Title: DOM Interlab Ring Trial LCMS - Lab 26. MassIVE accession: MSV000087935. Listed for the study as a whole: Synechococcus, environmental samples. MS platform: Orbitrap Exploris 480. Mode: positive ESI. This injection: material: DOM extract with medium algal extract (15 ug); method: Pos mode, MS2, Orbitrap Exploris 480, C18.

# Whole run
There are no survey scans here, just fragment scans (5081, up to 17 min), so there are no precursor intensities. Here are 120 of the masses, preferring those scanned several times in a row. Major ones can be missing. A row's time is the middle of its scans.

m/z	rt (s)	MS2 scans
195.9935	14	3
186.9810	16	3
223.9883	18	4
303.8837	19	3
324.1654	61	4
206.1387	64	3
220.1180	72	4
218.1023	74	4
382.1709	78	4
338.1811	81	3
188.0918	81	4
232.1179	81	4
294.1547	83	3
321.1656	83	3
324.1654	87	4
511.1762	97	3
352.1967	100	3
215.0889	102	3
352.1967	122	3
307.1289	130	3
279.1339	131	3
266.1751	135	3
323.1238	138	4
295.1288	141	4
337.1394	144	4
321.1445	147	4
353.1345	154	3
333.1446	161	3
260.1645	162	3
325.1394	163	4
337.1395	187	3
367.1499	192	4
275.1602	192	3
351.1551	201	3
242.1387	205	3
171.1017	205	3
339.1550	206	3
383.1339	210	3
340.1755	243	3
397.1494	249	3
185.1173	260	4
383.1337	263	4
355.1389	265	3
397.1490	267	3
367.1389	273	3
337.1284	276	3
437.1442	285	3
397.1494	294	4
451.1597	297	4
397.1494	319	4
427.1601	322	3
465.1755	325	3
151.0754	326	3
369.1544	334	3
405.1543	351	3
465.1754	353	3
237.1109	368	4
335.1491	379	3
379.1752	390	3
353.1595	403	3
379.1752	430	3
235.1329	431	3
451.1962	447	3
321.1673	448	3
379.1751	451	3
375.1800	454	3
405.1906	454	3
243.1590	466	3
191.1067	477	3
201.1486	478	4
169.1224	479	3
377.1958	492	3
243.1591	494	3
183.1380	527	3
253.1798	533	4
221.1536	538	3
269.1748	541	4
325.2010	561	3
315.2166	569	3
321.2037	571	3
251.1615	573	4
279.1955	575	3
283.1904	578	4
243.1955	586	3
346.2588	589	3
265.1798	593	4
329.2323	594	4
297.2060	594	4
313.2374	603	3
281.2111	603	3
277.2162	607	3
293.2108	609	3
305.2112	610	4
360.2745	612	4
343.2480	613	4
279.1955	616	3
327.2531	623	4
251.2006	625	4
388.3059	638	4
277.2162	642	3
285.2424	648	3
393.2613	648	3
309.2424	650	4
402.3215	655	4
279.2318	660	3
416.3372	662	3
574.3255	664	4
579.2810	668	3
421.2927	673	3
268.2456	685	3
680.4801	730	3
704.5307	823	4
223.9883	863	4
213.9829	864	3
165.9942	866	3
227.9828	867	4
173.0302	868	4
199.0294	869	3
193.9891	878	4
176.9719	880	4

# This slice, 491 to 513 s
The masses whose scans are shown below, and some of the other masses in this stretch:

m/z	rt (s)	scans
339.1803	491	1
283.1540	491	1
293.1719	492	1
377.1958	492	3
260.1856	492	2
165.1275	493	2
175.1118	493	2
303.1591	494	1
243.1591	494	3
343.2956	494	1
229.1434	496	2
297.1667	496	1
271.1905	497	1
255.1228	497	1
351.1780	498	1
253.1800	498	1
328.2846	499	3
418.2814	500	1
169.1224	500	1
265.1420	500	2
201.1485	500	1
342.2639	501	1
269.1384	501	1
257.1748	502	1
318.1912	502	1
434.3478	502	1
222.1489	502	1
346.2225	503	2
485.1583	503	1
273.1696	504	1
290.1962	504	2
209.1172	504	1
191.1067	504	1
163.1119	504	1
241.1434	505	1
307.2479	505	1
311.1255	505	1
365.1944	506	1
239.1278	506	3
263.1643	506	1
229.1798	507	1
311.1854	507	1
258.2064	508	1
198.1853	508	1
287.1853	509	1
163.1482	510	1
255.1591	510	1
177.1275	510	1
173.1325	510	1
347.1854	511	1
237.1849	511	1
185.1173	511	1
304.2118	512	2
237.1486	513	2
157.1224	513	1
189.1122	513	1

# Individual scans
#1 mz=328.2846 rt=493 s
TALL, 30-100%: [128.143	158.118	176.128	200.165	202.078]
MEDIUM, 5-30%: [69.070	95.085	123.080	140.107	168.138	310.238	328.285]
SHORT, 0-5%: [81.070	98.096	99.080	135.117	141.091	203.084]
Composition C19H38NO3+; not identified further.
Peak formulas, by exact mass: 69.070 C5H9+ | 81.070 C6H9+ | 95.085 C7H11+ | 99.080 C6H11O+ | 123.080 C8H11O+ | 128.143 C8H18N+ | 135.117 C10H15+ | 140.107 C8H14NO+ | 141.091 C8H13O2+ | 158.118 C8H16NO2+ | 168.138 C10H18NO+ | 176.128 C8H18NO3+ | 200.165 C11H22NO2+ | 328.285 C19H38NO3+ precursor

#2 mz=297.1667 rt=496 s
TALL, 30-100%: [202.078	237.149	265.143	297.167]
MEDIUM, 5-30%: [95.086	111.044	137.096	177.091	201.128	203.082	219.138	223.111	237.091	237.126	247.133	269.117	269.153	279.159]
Reads as calcium adduct ion (CaC14H29N2S+).

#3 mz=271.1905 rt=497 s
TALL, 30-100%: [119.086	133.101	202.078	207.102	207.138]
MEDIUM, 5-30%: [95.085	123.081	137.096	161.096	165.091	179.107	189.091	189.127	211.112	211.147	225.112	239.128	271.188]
Ion C15H27O4+, likely [M+H]+ of C15H26O4; structure open.

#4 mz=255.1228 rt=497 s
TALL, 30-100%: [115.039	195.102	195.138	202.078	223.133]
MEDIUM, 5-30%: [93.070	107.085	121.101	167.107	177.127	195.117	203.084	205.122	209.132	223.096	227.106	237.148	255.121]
Ion C13H19O5+, likely [M+H]+ of C13H18O5; structure open.
Peak formulas, by exact mass: 93.070 C7H9+ | 107.085 C8H11+ | 115.039 C5H7O3+ | 121.101 C9H13+ | 167.107 C10H15O2+ (C3H4O3 lost) | 177.127 C12H17O+ (CH2O4 lost) | 195.102 C11H15O3+ (C2H4O2 lost) | 223.096 C12H15O4+ (CH4O lost) | 255.121 C13H19O5+ precursor

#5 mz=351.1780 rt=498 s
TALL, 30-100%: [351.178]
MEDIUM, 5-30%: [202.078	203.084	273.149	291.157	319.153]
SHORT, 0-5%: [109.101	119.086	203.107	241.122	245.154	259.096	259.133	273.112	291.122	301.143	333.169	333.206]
Ion formula probably C17H28NaO6+. This ion alone may not settle the call.

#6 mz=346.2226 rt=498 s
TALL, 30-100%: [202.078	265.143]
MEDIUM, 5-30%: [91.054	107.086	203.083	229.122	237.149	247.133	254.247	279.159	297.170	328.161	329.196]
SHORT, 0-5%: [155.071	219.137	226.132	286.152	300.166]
Composition C17H32NO6+; not identified further. This scan alone may not settle the call.

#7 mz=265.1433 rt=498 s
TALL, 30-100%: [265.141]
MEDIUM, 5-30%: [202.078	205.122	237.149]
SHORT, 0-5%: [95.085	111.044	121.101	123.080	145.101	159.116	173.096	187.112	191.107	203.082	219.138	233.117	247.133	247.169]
Neutral losses: H2O to 247.133, CO to 237.149, CH4O to 233.117, C2H4O2 to 205.122. Low-mass fragments fit 173.096 C12H13O+, 159.116 C12H15+, 145.101 C11H13+, 123.080 C8H11O+, 121.101 C9H13+, 111.044 C6H7O2+, 95.085 C7H11+. No confident formula. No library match.

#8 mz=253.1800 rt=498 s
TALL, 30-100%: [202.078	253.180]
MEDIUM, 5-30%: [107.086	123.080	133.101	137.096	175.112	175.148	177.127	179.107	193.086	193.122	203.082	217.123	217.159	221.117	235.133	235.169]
Ion C15H25O3+, likely [M+H]+ of C15H24O3; structure open.
Peak formulas, by exact mass: 107.086 C8H11+ | 123.080 C8H11O+ | 133.101 C10H13+ | 137.096 C9H13O+ | 175.112 C12H15O+ | 175.148 C13H19+ (C2H6O3 lost) | 177.127 C12H17O+ (C3H8O2 lost) | 179.107 C11H15O2+ (C4H10O lost) | 193.122 C12H17O2+ (C3H8O lost) | 217.159 C15H21O+ (2 H2O lost) | 235.169 C15H23O2+ (H2O lost) | 253.180 C15H25O3+ precursor

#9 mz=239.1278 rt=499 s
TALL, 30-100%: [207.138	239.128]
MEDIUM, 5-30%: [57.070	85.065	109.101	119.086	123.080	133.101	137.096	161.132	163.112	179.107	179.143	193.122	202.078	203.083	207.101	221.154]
Ion C13H19O4+, likely [M+H]+ of C13H18O4; structure open.
Peak formulas, by exact mass: 57.070 C4H9+ | 85.065 C5H9O+ | 109.101 C8H13+ | 119.086 C9H11+ | 123.080 C8H11O+ | 133.101 C10H13+ | 137.096 C9H13O+ | 161.132 C12H17+ (CH2O4 lost) | 163.112 C11H15O+ (C2H4O3 lost) | 179.107 C11H15O2+ (C2H4O2 lost) | 193.122 C12H17O2+ (CH2O2 lost) | 207.101 C12H15O3+ (CH4O lost) | 239.128 C13H19O4+ precursor

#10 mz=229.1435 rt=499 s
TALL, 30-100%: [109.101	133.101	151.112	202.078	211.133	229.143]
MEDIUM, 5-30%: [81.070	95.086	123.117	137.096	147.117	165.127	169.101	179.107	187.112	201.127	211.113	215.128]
Ion C12H21O4+, likely [M+H]+ of C12H20O4; structure open.
Peak formulas, by exact mass: 81.070 C6H9+ | 95.086 C7H11+ | 109.101 C8H13+ | 123.117 C9H15+ | 133.101 C10H13+ | 137.096 C9H13O+ (C3H8O3 lost) | 147.117 C11H15+ | 151.112 C10H15O+ (C2H6O3 lost) | 165.127 C11H17O+ (CH2O2 + H2O lost) | 179.107 C11H15O2+ | 211.133 C12H19O3+ (H2O lost) | 215.128 C11H19O4+ (CH2 lost) | 229.143 C12H21O4+ precursor

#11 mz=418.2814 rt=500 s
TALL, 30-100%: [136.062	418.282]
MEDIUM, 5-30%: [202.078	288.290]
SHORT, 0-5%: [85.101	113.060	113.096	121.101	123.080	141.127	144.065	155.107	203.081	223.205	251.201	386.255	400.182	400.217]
Low-mass fragments fit 136.062 C5H6N5+. Possible markers: 136.062 (protonated adenine). Formula candidates: C22H36N5O3+, score 0.28. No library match.

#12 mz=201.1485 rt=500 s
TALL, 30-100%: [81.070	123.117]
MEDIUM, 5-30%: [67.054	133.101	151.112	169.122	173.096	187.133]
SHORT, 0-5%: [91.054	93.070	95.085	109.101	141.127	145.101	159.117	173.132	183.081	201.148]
Ion C11H21O3+, likely [M+H]+ of C11H20O3; structure open.
Peak formulas, by exact mass: 67.054 C5H7+ | 81.070 C6H9+ | 123.117 C9H15+ (C2H6O3 lost) | 133.101 C10H13+ | 151.112 C10H15O+ | 169.122 C10H17O2+ (CH4O lost) | 187.133 C10H19O3+ (CH2 lost) | 201.148 C11H21O3+ precursor

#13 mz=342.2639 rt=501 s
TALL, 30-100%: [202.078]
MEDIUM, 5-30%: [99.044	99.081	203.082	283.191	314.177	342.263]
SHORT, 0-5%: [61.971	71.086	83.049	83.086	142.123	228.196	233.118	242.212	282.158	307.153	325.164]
Ion formula probably C19H36NO4+. This ion alone may not settle the call. Much of the strong signal is not assigned to this ion.

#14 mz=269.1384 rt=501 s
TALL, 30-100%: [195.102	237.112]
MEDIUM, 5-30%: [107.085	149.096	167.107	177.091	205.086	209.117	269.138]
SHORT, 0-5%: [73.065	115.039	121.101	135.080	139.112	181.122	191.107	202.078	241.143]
Composition C14H21O5+; not identified further.
Peak formulas, by exact mass: 107.085 C8H11+ | 149.096 C10H13O+ | 167.107 C10H15O2+ | 177.091 C11H13O2+ (C3H8O3 lost) | 195.102 C11H15O3+ (C3H6O2 lost) | 205.086 C12H13O3+ | 209.117 C12H17O3+ (C2H4O2 lost) | 237.112 C13H17O4+ (CH4O lost) | 269.138 C14H21O5+ precursor

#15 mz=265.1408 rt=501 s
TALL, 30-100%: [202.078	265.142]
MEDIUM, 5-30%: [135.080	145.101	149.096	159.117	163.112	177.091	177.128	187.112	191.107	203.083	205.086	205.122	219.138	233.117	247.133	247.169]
No confident formula. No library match.

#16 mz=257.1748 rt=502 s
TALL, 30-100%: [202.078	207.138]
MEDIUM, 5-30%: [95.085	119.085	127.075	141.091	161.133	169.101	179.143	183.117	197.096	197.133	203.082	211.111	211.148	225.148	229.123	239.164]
Ion C14H25O4+, likely [M+H]+ of C14H24O4; structure open.

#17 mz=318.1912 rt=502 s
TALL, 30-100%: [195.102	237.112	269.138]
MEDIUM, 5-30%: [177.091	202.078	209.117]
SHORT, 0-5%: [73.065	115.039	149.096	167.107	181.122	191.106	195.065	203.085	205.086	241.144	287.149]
Ion C15H28NO6+, likely [M+NH4]+ of C15H24O6; structure open.
Peak formulas, by exact mass: 209.117 C12H17O3+ | 237.112 C13H17O4+ | 269.138 C14H21O5+

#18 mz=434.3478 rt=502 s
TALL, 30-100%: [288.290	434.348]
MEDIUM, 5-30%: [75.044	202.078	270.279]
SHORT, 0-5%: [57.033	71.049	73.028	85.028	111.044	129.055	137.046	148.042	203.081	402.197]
Composition C23H48NO6+; not identified further.
Peak formulas, by exact mass: 75.044 C3H7O2+ | 270.279 C17H36NO+ | 288.290 C17H38NO2+ | 434.348 C23H48NO6+ precursor

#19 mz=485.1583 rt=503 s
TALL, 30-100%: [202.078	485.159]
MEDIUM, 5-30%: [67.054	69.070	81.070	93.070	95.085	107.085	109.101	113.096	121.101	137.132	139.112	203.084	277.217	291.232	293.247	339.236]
Low-mass fragments fit 139.112 C9H15O+, 137.132 C10H17+, 121.101 C9H13+, 113.096 C7H13O+, 109.101 C8H13+, 107.085 C8H11+, 95.085 C7H11+, 93.070 C7H9+, 81.070 C6H9+, 69.070 C5H9+, 67.054 C5H7+. No confident formula. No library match.

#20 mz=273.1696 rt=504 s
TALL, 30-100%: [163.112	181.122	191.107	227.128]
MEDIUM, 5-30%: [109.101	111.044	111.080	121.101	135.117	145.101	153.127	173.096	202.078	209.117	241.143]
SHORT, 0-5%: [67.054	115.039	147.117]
Ion C14H25O5+, likely [M+H]+ of C14H24O5; structure open.
Peak formulas, by exact mass: 67.054 C5H7+ | 109.101 C8H13+ | 111.044 C6H7O2+ | 111.080 C7H11O+ | 115.039 C5H7O3+ | 121.101 C9H13+ | 135.117 C10H15+ | 145.101 C11H13+ | 147.117 C11H15+ | 153.127 C10H17O+ | 163.112 C11H15O+ | 173.096 C12H13O+ | 181.122 C11H17O2+ (C3H8O3 lost) | 191.107 C12H15O2+ | 209.117 C12H17O3+ | 227.128 C12H19O4+ (C2H6O lost) | 241.143 C13H21O4+ (CH4O lost)

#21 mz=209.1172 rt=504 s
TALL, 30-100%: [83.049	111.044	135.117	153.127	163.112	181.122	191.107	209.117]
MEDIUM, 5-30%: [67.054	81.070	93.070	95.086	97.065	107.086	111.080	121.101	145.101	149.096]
Composition C12H17O3+; not identified further.
Peak formulas, by exact mass: 67.054 C5H7+ | 81.070 C6H9+ | 83.049 C5H7O+ | 93.070 C7H9+ | 95.086 C7H11+ | 97.065 C6H9O+ | 107.086 C8H11+ | 111.044 C6H7O2+ (C6H10O lost) | 111.080 C7H11O+ (C5H6O2 lost) | 121.101 C9H13+ (C3H4O3 lost) | 135.117 C10H15+ (C2H2O3 lost) | 145.101 C11H13+ (CH2O2 + H2O lost) | 149.096 C10H13O+ (C2H4O2 lost) | 153.127 C10H17O+ (C2O2 lost) | 163.112 C11H15O+ (CH2O2 lost) | 181.122 C11H17O2+ (CO lost) | 191.107 C12H15O2+ (H2O lost) | 209.117 C12H17O3+ precursor

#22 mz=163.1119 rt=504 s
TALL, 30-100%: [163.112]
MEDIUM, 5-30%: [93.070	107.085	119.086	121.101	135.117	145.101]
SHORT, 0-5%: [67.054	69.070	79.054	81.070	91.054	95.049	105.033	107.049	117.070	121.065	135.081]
Level 3: related to the [M+H-H2O]+ ion of 3-(2-methylpropyl)-3a,4,5,6-tetrahydro-2-benzofuran-1(3h)-one, CC(C)CC1OC(=O)C2=CCCCC21, with -CH2 (-14.0157 Da). (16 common, 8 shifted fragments) Ion formula C11H15O+. The link is tentative.
Peak formulas, by exact mass: 67.054 C5H7+ (C6H8O lost) | 69.070 C5H9+ (C6H6O lost) | 79.054 C6H7+ (C5H8O lost) | 81.070 C6H9+ (C5H6O lost) | 91.054 C7H7+ (C4H8O lost) | 93.070 C7H9+ (C4H6O lost) | 95.049 C6H7O+ (C5H8 lost) | 107.049 C7H7O+ (C4H8 lost) | 107.085 C8H11+ (C3H4O lost) | 117.070 C9H9+ (C2H6O lost) | 119.086 C9H11+ (C2H4O lost) | 121.065 C8H9O+ (C3H6 lost) | 121.101 C9H13+ (C2H2O lost) | 135.081 C9H11O+ (C2H4 lost) | 135.117 C10H15+ (CO lost) | 145.101 C11H13+ (H2O lost) | 163.112 C11H15O+ precursor

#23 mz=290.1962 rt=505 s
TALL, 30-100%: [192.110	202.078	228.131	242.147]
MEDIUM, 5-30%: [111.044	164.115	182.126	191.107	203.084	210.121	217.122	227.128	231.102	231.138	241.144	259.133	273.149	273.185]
Comes out with scan 20, and together they fit one molecule, C14H24O5, as [M+H]+ there and [M+NH4]+ here. So this ion is probably C14H28NO5+.

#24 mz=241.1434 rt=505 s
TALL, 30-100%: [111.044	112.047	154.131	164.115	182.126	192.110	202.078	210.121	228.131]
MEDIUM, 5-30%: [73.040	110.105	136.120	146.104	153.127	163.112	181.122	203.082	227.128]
Composition C13H21O4+; not identified further. This scan alone may not settle the call. Much of the strong signal is not assigned to this ion.

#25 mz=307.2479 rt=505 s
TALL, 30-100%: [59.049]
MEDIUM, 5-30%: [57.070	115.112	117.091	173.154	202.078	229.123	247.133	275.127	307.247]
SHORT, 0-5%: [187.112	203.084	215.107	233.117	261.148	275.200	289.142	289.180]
Ion C16H35O5+, likely [M+H]+ of C16H34O5; structure open. Likely class: Organooxygen compounds.
Peak formulas, by exact mass: 57.070 C4H9+ | 59.049 C3H7O+ | 115.112 C7H15O+ | 117.091 C6H13O2+ | 173.154 C10H21O2+ | 307.247 C16H35O5+ precursor
Possible structures for C16H34O5 [M+H]+ (probability): 0.23 3-[3-[3-(3-butoxypropoxy)propoxy]propoxy]propan-1-ol, CCCCOCCCOCCCOCCCOCCCO | 0.13 CCCCOCC(C)OCC(C)OCC(C)OCC(C)O | 0.64 none of these

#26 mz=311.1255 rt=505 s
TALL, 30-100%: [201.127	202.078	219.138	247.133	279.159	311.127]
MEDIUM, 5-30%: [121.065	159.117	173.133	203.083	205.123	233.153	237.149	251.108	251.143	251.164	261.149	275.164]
Elutes with scan 20, and the two masses fit one molecule, C14H24O5, as [M+H]+ there and [M+K]+ here. That would make the ion C14H24KO5+.

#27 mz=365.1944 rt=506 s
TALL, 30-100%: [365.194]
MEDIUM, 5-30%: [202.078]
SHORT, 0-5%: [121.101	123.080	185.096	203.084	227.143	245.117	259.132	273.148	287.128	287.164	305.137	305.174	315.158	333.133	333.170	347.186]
Reads as metal adduct ion.

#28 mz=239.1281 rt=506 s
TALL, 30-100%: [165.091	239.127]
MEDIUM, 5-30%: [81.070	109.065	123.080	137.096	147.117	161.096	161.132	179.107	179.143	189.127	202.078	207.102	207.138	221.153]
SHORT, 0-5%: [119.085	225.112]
Ion C13H19O4+, likely [M+H]+ of C13H18O4; structure open.
Peak formulas, by exact mass: 81.070 C6H9+ | 109.065 C7H9O+ | 119.085 C9H11+ | 123.080 C8H11O+ | 137.096 C9H13O+ | 147.117 C11H15+ (C2H4O4 lost) | 161.096 C11H13O+ (C2H6O3 lost) | 161.132 C12H17+ (CH2O4 lost) | 165.091 C10H13O2+ (C3H6O2 lost) | 179.107 C11H15O2+ (C2H4O2 lost) | 207.102 C12H15O3+ (CH4O lost) | 225.112 C12H17O4+ (CH2 lost) | 239.127 C13H19O4+ precursor

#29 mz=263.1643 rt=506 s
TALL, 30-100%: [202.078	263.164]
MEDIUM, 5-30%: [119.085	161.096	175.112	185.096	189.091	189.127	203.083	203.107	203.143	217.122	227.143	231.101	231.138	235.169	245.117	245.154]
Ion C16H23O3+, likely [M+H]+ of C16H22O3; structure open.
Peak formulas, by exact mass: 119.085 C9H11+ | 161.096 C11H13O+ | 175.112 C12H15O+ (C4H8O2 lost) | 185.096 C13H13O+ | 189.091 C12H13O2+ (C4H10O lost) | 189.127 C13H17O+ (C3H6O2 lost) | 203.107 C13H15O2+ (C3H8O lost) | 203.143 C14H19O+ (C2H4O2 lost) | 217.122 C14H17O2+ (C2H6O lost) | 227.143 C16H19O+ (2 H2O lost) | 231.138 C15H19O2+ (CH4O lost) | 235.169 C15H23O2+ (CO lost) | 245.154 C16H21O2+ (H2O lost) | 263.164 C16H23O3+ precursor

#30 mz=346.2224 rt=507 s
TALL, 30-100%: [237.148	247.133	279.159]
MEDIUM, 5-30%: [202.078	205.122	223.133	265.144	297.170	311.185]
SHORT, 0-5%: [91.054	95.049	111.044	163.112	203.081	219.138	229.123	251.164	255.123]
Ion C17H32NO6+, likely [M+NH4]+ of C17H28O6; structure open.
Peak formulas, by exact mass: 237.148 C14H21O3+ | 247.133 C15H19O3+ | 265.144 C15H21O4+ | 279.159 C16H23O4+ | 297.170 C16H25O5+ | 311.185 C17H27O5+ (H2O + NH3 lost)

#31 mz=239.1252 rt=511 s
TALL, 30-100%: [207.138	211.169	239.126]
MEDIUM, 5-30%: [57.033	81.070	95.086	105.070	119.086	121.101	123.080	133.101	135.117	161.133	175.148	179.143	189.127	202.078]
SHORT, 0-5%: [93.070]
Ion formula probably C11H20NaO4+.

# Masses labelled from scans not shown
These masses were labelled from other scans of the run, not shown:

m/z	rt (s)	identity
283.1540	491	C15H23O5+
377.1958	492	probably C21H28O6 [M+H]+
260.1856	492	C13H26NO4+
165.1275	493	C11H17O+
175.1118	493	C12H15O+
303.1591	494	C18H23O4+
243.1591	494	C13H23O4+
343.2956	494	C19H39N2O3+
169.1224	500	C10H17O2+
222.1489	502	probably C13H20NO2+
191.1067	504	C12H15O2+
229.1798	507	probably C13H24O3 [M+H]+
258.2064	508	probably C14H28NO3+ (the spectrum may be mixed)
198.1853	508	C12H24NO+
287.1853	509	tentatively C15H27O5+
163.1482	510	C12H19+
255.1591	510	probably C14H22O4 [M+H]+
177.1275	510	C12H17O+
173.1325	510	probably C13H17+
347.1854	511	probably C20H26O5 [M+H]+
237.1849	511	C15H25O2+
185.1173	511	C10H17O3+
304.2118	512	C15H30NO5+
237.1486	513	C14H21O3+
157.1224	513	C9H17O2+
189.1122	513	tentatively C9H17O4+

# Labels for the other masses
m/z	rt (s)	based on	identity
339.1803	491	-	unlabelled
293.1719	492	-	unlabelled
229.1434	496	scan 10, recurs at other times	probably C12H20O4 [M+H]+ (perhaps background, or a peak's tail)
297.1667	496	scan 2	probably a calcium adduct ion
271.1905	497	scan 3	probably C15H26O4 [M+H]+
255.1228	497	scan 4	probably C13H18O5 [M+H]+
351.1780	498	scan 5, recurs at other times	tentatively C17H28NaO6+ (perhaps background, or a peak's tail)
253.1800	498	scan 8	probably C15H24O3 [M+H]+
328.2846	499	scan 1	C19H38NO3+
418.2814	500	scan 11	unlabelled
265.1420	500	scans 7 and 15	unlabelled
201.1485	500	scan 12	probably C11H20O3 [M+H]+
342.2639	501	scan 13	tentatively C19H36NO4+ (the spectrum may be mixed)
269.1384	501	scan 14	C14H21O5+
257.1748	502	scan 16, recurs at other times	probably C14H24O4 [M+H]+ (perhaps background, or a peak's tail)
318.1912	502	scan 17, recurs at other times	probably C15H24O6 [M+NH4]+ (perhaps background, or a peak's tail)
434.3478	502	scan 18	C23H48NO6+
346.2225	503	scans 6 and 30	probably C17H28O6 [M+NH4]+
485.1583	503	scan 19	unlabelled
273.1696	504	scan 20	probably C14H24O5 [M+H]+
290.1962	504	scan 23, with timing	probably [M+NH4]+ of the molecule that gives 273.1696 (C14H24O5)
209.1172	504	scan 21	C12H17O3+
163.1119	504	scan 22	C11H15O+
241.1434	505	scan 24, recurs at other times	probably C13H21O4+ (the spectrum may be mixed) (perhaps background, or a peak's tail)
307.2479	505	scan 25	probably C16H34O5 [M+H]+
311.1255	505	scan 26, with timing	probably [M+K]+ of the molecule that gives 273.1696 (C14H24O5)
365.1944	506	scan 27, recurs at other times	probably a metal adduct ion (perhaps background, or a peak's tail)
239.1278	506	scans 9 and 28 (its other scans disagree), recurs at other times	probably C13H18O4 [M+H]+ (perhaps background, or a peak's tail)
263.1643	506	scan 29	probably C16H22O3 [M+H]+
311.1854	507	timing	probably [M+H-H2O]+ of the molecule that gives 346.2225 (C17H28O6)

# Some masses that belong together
- At 503 s, 2 masses probably come from one molecule, C17H28O6: 346.2225 [M+NH4]+ and 311.1854 [M+H-H2O]+.
- At 504 s, 3 masses probably come from one molecule, C14H24O5: 273.1696 [M+H]+, 290.1962 [M+NH4]+ and 311.1255 [M+K]+.